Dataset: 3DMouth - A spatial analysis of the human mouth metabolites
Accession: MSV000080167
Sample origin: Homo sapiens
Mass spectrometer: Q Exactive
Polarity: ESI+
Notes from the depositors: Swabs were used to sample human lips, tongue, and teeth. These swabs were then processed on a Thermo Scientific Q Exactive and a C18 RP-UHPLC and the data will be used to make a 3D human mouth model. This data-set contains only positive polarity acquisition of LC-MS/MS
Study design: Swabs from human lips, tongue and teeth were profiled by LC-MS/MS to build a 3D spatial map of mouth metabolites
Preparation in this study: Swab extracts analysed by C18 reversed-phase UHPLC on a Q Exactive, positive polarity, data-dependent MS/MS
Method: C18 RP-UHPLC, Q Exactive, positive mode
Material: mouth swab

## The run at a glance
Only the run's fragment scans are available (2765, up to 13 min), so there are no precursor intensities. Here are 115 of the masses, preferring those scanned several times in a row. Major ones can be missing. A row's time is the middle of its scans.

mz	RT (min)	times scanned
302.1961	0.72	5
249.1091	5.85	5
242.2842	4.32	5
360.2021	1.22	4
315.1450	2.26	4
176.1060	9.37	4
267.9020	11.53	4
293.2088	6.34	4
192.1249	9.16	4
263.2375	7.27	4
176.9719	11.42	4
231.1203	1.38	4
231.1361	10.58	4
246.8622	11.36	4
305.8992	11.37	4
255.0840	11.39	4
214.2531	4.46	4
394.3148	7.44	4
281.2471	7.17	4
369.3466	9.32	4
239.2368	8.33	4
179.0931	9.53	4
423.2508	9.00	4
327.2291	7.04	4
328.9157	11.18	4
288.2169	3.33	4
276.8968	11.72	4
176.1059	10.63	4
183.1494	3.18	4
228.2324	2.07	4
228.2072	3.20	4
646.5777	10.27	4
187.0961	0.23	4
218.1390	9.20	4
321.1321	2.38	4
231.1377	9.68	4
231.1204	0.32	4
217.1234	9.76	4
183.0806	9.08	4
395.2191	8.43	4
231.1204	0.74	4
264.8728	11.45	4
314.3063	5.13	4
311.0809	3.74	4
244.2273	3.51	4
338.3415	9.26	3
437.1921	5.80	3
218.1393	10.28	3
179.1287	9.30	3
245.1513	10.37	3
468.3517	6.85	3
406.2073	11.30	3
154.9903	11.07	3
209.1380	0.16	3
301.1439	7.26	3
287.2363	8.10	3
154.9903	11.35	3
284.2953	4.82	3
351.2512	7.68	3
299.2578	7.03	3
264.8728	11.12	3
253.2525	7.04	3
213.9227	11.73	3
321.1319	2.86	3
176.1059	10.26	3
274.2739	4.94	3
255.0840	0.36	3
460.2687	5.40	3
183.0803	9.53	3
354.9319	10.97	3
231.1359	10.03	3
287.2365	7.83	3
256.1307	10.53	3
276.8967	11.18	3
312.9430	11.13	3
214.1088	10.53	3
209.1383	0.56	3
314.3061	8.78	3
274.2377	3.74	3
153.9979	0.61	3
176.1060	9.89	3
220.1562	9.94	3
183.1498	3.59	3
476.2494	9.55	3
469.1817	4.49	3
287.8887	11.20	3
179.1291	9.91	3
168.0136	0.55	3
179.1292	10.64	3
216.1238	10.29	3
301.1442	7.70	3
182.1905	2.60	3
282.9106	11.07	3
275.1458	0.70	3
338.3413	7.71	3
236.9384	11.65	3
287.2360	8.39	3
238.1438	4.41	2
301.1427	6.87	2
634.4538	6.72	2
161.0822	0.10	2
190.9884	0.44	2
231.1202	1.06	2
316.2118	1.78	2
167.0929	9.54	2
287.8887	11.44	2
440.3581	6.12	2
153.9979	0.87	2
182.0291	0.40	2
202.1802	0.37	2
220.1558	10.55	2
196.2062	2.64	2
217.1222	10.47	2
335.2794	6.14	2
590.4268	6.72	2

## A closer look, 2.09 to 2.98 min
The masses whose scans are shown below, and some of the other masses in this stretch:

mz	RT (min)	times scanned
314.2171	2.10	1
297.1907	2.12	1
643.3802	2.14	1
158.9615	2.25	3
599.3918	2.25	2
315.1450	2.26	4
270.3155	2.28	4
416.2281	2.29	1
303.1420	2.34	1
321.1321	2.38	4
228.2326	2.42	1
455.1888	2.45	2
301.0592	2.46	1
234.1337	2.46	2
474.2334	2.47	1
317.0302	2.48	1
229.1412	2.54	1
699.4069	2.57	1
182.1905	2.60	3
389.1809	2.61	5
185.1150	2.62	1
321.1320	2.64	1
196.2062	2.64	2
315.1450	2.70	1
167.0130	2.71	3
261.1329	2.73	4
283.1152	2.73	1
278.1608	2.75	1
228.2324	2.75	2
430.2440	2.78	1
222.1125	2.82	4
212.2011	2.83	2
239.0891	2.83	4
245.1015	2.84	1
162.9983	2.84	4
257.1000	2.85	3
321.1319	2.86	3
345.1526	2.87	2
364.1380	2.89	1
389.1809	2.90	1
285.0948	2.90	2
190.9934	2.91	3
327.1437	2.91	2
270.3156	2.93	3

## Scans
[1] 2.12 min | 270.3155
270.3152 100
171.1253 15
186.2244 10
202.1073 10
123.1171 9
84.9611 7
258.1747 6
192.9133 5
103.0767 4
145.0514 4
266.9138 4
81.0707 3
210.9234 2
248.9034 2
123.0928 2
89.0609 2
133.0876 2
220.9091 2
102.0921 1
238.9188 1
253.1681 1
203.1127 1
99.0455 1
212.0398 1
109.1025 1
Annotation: Ion formula probably C18H40N+. A better scan would help confirm this.

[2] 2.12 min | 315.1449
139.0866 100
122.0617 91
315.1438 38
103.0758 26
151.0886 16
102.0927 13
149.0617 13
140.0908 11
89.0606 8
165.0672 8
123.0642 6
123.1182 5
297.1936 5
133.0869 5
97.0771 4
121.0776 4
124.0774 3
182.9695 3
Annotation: By mass alone: 123.1182 C9H15+, 89.0606 C4H9O2+. Ranked ion formulas (unconfirmed): C16H19N4O3+, score 0.38. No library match.

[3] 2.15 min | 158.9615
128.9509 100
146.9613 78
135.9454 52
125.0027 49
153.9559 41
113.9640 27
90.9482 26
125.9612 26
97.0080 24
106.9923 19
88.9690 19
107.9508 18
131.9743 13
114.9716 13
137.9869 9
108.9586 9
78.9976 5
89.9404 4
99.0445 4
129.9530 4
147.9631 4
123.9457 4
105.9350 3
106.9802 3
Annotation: Likely salt cluster ion. Confidence 0.80.

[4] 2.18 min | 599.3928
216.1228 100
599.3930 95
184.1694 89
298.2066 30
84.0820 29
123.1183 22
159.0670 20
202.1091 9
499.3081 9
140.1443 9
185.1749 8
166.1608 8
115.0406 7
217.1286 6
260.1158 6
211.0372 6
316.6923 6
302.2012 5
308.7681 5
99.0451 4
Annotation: Ion formula probably C31H55N2O9+. Confidence 0.67.
Peaks:
  599.3930: C31H55N2O9+ precursor
  216.1228: C10H18NO4+
  211.0372: C8H7N2O5+
  202.1091: C9H16NO4+
  184.1694: C11H22NO+
  166.1608: C11H20N+
  159.0670: C7H11O4+
  140.1443: C9H18N+
  123.1183: C9H15+
  115.0406: C5H7O3+
  99.0451: C5H7O2+
  84.0820: C5H10N+

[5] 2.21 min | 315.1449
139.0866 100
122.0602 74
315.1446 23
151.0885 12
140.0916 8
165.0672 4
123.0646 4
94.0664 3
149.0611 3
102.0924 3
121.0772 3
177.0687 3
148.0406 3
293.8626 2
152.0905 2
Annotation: Ranked ion formulas (unconfirmed): C16H19N4O3+, score 0.41. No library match.

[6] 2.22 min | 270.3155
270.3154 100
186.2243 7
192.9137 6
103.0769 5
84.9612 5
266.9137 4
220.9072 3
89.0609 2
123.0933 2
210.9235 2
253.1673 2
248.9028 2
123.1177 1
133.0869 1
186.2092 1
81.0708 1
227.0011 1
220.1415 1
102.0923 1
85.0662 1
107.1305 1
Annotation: Ion formula probably C18H40N+. A better scan would help confirm this.

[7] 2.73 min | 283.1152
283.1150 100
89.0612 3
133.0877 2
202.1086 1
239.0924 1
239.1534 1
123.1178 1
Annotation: Likely formula C12H20O6 ([M+Na]+, ion C12H20NaO6+). This ion alone may not settle the call. Confidence 0.92.
Peaks:
  283.1150: C12H20NaO6+ precursor
  133.0877: C6H13O3+
  123.1178: C9H15+
  89.0612: C4H9O2+

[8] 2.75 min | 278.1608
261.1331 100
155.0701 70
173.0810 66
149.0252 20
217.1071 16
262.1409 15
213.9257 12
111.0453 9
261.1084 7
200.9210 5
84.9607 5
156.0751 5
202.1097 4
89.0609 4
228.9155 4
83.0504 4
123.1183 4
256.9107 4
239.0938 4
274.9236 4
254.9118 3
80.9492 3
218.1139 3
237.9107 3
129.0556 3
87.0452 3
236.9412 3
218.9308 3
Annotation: Comes out with scan 7, and the two masses fit one molecule, C12H20O6, as [M+Na]+ there and [M+NH4]+ here. Tentatively 1,4,7,10-tetraoxacyclohexadecane-11,16-dione, O=C1CCCCC(=O)OCCOCCOCCO1 or a related isomer (C12H20O6, [M+NH4]+). Confidence 0.51.
Ranked candidates for C12H20O6 [M+NH4]+:
  1,4,7,10-tetraoxacyclohexadecane-11,16-dione, O=C1CCCCC(=O)OCCOCCOCCO1 (38%)
  1,4,7,10,13,16-hexaoxacyclooctadeca-11,17-diene, C1=COCCOCCOCCOC=COCCO1 (4%)
  C1COCCOCC2(OCCOCCO1)C1OC12 (4%)
  other (54%)
Peaks:
  261.1331: C12H21O6+ (loss of NH3)
  217.1071: C10H17O5+ (loss of C2H7NO)
  202.1097: C9H16NO4+ (loss of C3H8O2)
  173.0810: C8H13O4+
  149.0252: C8H5O3+
  111.0453: C6H7O2+
  89.0609: C4H9O2+

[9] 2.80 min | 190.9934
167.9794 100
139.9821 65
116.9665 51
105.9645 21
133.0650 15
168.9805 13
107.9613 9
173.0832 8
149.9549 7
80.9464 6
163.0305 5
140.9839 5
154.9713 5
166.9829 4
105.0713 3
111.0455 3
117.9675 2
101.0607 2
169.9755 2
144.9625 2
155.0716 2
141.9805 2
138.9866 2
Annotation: Likely inorganic or metal-containing ion. Confidence 0.80.

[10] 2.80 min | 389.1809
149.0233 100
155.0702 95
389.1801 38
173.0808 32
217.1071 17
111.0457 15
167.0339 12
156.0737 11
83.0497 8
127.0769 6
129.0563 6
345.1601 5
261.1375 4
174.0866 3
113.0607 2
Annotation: Tentatively 1,4,7,14,17-pentaoxacyclotricosane-8,13,18,23-tetrone, O=C1CCCCC(=O)OCCOC(=O)CCCCC(=O)OCCOCCO1 (C18H28O9, [M+H]+). Confidence 0.65.
Ranked candidates for C18H28O9 [M+H]+:
  1,4,7,14,17-pentaoxacyclotricosane-8,13,18,23-tetrone, O=C1CCCCC(=O)OCCOC(=O)CCCCC(=O)OCCOCCO1 (65%)
  other (35%)
Peaks:
  389.1801: C18H29O9+ precursor
  217.1071: C10H17O5+
  173.0808: C8H13O4+
  167.0339: C8H7O4+
  155.0702: C8H11O3+
  149.0233: C8H5O3+
  129.0563: C6H9O3+
  127.0769: C7H11O2+
  111.0457: C6H7O2+
  83.0497: C5H7O+

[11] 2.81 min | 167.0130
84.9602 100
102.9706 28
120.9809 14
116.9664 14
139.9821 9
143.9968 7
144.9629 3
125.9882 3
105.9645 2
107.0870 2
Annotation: Likely inorganic or metal-containing ion. Confidence 0.80.

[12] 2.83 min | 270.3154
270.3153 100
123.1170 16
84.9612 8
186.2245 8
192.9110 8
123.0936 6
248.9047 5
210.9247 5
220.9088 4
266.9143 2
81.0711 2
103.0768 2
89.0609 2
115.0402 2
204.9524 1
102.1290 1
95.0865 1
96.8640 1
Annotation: Ion formula probably C18H40N+. A better scan would help confirm this.

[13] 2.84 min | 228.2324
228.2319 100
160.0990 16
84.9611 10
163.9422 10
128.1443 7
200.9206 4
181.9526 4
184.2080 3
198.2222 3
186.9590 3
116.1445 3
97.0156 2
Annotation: Ion formula probably C14H30NO+. A better scan would help confirm this.

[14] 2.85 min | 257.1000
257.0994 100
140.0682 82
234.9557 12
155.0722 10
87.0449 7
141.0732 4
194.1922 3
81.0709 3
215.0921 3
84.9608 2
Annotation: Composition C10H18NaO6+; not identified further. This ion alone may not settle the call.

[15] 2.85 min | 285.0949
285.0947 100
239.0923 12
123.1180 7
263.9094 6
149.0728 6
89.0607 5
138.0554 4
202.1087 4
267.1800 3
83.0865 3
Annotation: Ion formula probably C11H18NaO7+. This ion alone may not settle the call.

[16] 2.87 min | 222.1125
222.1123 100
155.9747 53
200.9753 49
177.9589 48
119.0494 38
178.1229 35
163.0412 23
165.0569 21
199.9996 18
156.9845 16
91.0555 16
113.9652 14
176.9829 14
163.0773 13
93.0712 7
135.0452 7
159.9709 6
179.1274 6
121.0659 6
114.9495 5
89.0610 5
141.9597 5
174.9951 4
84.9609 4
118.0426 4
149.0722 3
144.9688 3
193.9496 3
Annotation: Composition C12H16NO3+; not identified further.

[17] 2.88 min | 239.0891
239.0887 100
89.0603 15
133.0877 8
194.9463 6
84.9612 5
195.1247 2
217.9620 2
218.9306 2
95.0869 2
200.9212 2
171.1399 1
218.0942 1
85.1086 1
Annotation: Tentatively Lactone G (AA-DEG), O=C1CCCCC(=O)OCCOCCO1 (C10H16O5, [M+Na]+). This ion alone may not settle the call. Confidence 0.58.
Peaks:
  239.0887: C10H16NaO5+ precursor
  133.0877: C6H13O3+
  95.0869: C7H11+
  89.0603: C4H9O2+

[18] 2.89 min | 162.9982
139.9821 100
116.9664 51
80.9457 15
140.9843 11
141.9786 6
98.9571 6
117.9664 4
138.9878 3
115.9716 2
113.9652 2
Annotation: Likely inorganic or metal-containing ion. Confidence 0.80.

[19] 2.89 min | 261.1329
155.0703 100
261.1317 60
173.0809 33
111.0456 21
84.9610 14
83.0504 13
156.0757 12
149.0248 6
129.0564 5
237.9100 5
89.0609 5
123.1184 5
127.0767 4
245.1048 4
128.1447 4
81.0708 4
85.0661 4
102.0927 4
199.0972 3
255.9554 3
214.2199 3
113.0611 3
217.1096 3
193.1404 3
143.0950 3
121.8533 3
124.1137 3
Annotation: Reads as magnesium adduct ion (MgC12H19N3O2+). Confidence 0.65.

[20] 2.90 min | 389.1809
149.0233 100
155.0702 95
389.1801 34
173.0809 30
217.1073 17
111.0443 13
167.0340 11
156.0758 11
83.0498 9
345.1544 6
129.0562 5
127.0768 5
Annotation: Tentatively 1,4,7,14,17-pentaoxacyclotricosane-8,13,18,23-tetrone, O=C1CCCCC(=O)OCCOC(=O)CCCCC(=O)OCCOCCO1 (C18H28O9, [M+H]+). Confidence 0.65.
Ranked candidates for C18H28O9 [M+H]+:
  1,4,7,14,17-pentaoxacyclotricosane-8,13,18,23-tetrone, O=C1CCCCC(=O)OCCOC(=O)CCCCC(=O)OCCOCCO1 (65%)
  other (35%)
Peaks:
  389.1801: C18H29O9+ precursor
  345.1544: C16H25O8+ (loss of C2H4O)
  217.1073: C10H17O5+
  173.0809: C8H13O4+
  167.0340: C8H7O4+
  155.0702: C8H11O3+
  149.0233: C8H5O3+
  129.0562: C6H9O3+
  127.0768: C7H11O2+
  111.0443: C6H7O2+
  83.0498: C5H7O+

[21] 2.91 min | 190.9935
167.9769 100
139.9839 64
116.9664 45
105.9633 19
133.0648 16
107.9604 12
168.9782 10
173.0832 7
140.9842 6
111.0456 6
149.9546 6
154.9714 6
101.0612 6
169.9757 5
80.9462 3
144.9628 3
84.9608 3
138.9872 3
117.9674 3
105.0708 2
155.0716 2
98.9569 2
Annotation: Likely inorganic or metal-containing ion. Confidence 0.80.

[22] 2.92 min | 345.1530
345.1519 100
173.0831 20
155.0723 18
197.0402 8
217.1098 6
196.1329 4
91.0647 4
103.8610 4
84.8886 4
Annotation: Ion formula probably C16H25O8+. Confidence 0.67.
Peaks:
  345.1519: C16H25O8+ precursor
  217.1098: C10H17O5+
  173.0831: C8H13O4+
  155.0723: C8H11O3+

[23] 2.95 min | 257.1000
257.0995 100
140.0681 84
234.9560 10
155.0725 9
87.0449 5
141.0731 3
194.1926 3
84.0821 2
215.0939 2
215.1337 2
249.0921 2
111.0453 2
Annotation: Composition C10H18NaO6+; not identified further. This ion alone may not settle the call.

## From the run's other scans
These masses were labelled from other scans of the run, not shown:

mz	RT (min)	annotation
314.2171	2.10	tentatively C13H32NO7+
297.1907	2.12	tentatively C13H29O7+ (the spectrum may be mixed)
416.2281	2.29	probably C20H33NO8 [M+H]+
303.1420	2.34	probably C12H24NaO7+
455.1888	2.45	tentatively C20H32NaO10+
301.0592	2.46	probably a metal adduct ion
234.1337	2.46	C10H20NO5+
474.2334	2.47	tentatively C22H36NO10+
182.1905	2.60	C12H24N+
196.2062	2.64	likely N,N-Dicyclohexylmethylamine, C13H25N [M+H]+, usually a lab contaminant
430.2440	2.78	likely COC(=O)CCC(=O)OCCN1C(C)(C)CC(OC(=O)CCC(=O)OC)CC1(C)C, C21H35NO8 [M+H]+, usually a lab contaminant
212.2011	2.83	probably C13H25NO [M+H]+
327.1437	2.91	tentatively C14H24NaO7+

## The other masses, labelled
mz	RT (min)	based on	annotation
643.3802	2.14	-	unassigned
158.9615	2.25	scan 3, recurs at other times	probably a salt cluster ion (perhaps background, or a peak's tail)
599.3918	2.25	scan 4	tentatively C31H55N2O9+
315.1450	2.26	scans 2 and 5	unassigned
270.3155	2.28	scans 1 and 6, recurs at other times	tentatively C18H40N+ (perhaps background, or a peak's tail)
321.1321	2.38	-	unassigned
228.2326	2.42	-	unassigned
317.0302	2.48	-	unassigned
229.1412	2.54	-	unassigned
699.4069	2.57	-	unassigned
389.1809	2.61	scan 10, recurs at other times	tentatively 1,4,7,14,17-pentaoxacyclotricosane-8,13,18,23-tetrone, C18H28O9 [M+H]+, usually a lab contaminant (perhaps background, or a peak's tail)
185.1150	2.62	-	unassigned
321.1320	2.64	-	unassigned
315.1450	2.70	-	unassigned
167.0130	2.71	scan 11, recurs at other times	probably an inorganic or metal-containing ion (perhaps background, or a peak's tail)
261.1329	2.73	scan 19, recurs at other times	probably a magnesium adduct ion (perhaps background, or a peak's tail)
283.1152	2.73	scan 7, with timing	probably [M+Na]+ of the molecule that gives 278.1608 (tentatively 1,4,7,10-tetraoxacyclohexadecane-11,16-dione or an isomer), usually a lab contaminant
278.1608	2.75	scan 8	tentatively 1,4,7,10-tetraoxacyclohexadecane-11,16-dione or an isomer, C12H20O6 [M+NH4]+, usually a lab contaminant
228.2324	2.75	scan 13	tentatively C14H30NO+
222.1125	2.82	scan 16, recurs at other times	probably C12H16NO3+ (perhaps background, or a peak's tail)
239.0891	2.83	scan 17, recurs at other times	tentatively Lactone G (AA-DEG), C10H16O5 [M+Na]+, usually a lab contaminant (perhaps background, or a peak's tail)
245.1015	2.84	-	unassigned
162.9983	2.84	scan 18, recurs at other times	probably an inorganic or metal-containing ion (perhaps background, or a peak's tail)
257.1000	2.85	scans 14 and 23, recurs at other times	probably C10H18NaO6+ (perhaps background, or a peak's tail)
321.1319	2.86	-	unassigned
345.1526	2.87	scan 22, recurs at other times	tentatively C16H25O8+ (perhaps background, or a peak's tail)
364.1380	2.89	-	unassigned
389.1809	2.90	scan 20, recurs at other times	tentatively 1,4,7,14,17-pentaoxacyclotricosane-8,13,18,23-tetrone, C18H28O9 [M+H]+, usually a lab contaminant (perhaps background, or a peak's tail)
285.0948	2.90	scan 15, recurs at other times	tentatively C11H18NaO7+ (perhaps background, or a peak's tail)
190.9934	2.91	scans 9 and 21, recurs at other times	probably an inorganic or metal-containing ion (perhaps background, or a peak's tail)
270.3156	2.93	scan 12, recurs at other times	tentatively C18H40N+ (perhaps background, or a peak's tail)

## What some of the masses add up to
- At 2.75 min, 2 masses probably come from one molecule, tentatively 1,4,7,10-tetraoxacyclohexadecane-11,16-dione or an isomer (C12H20O6), usually a lab contaminant: 278.1608 [M+NH4]+ and 283.1152 [M+Na]+.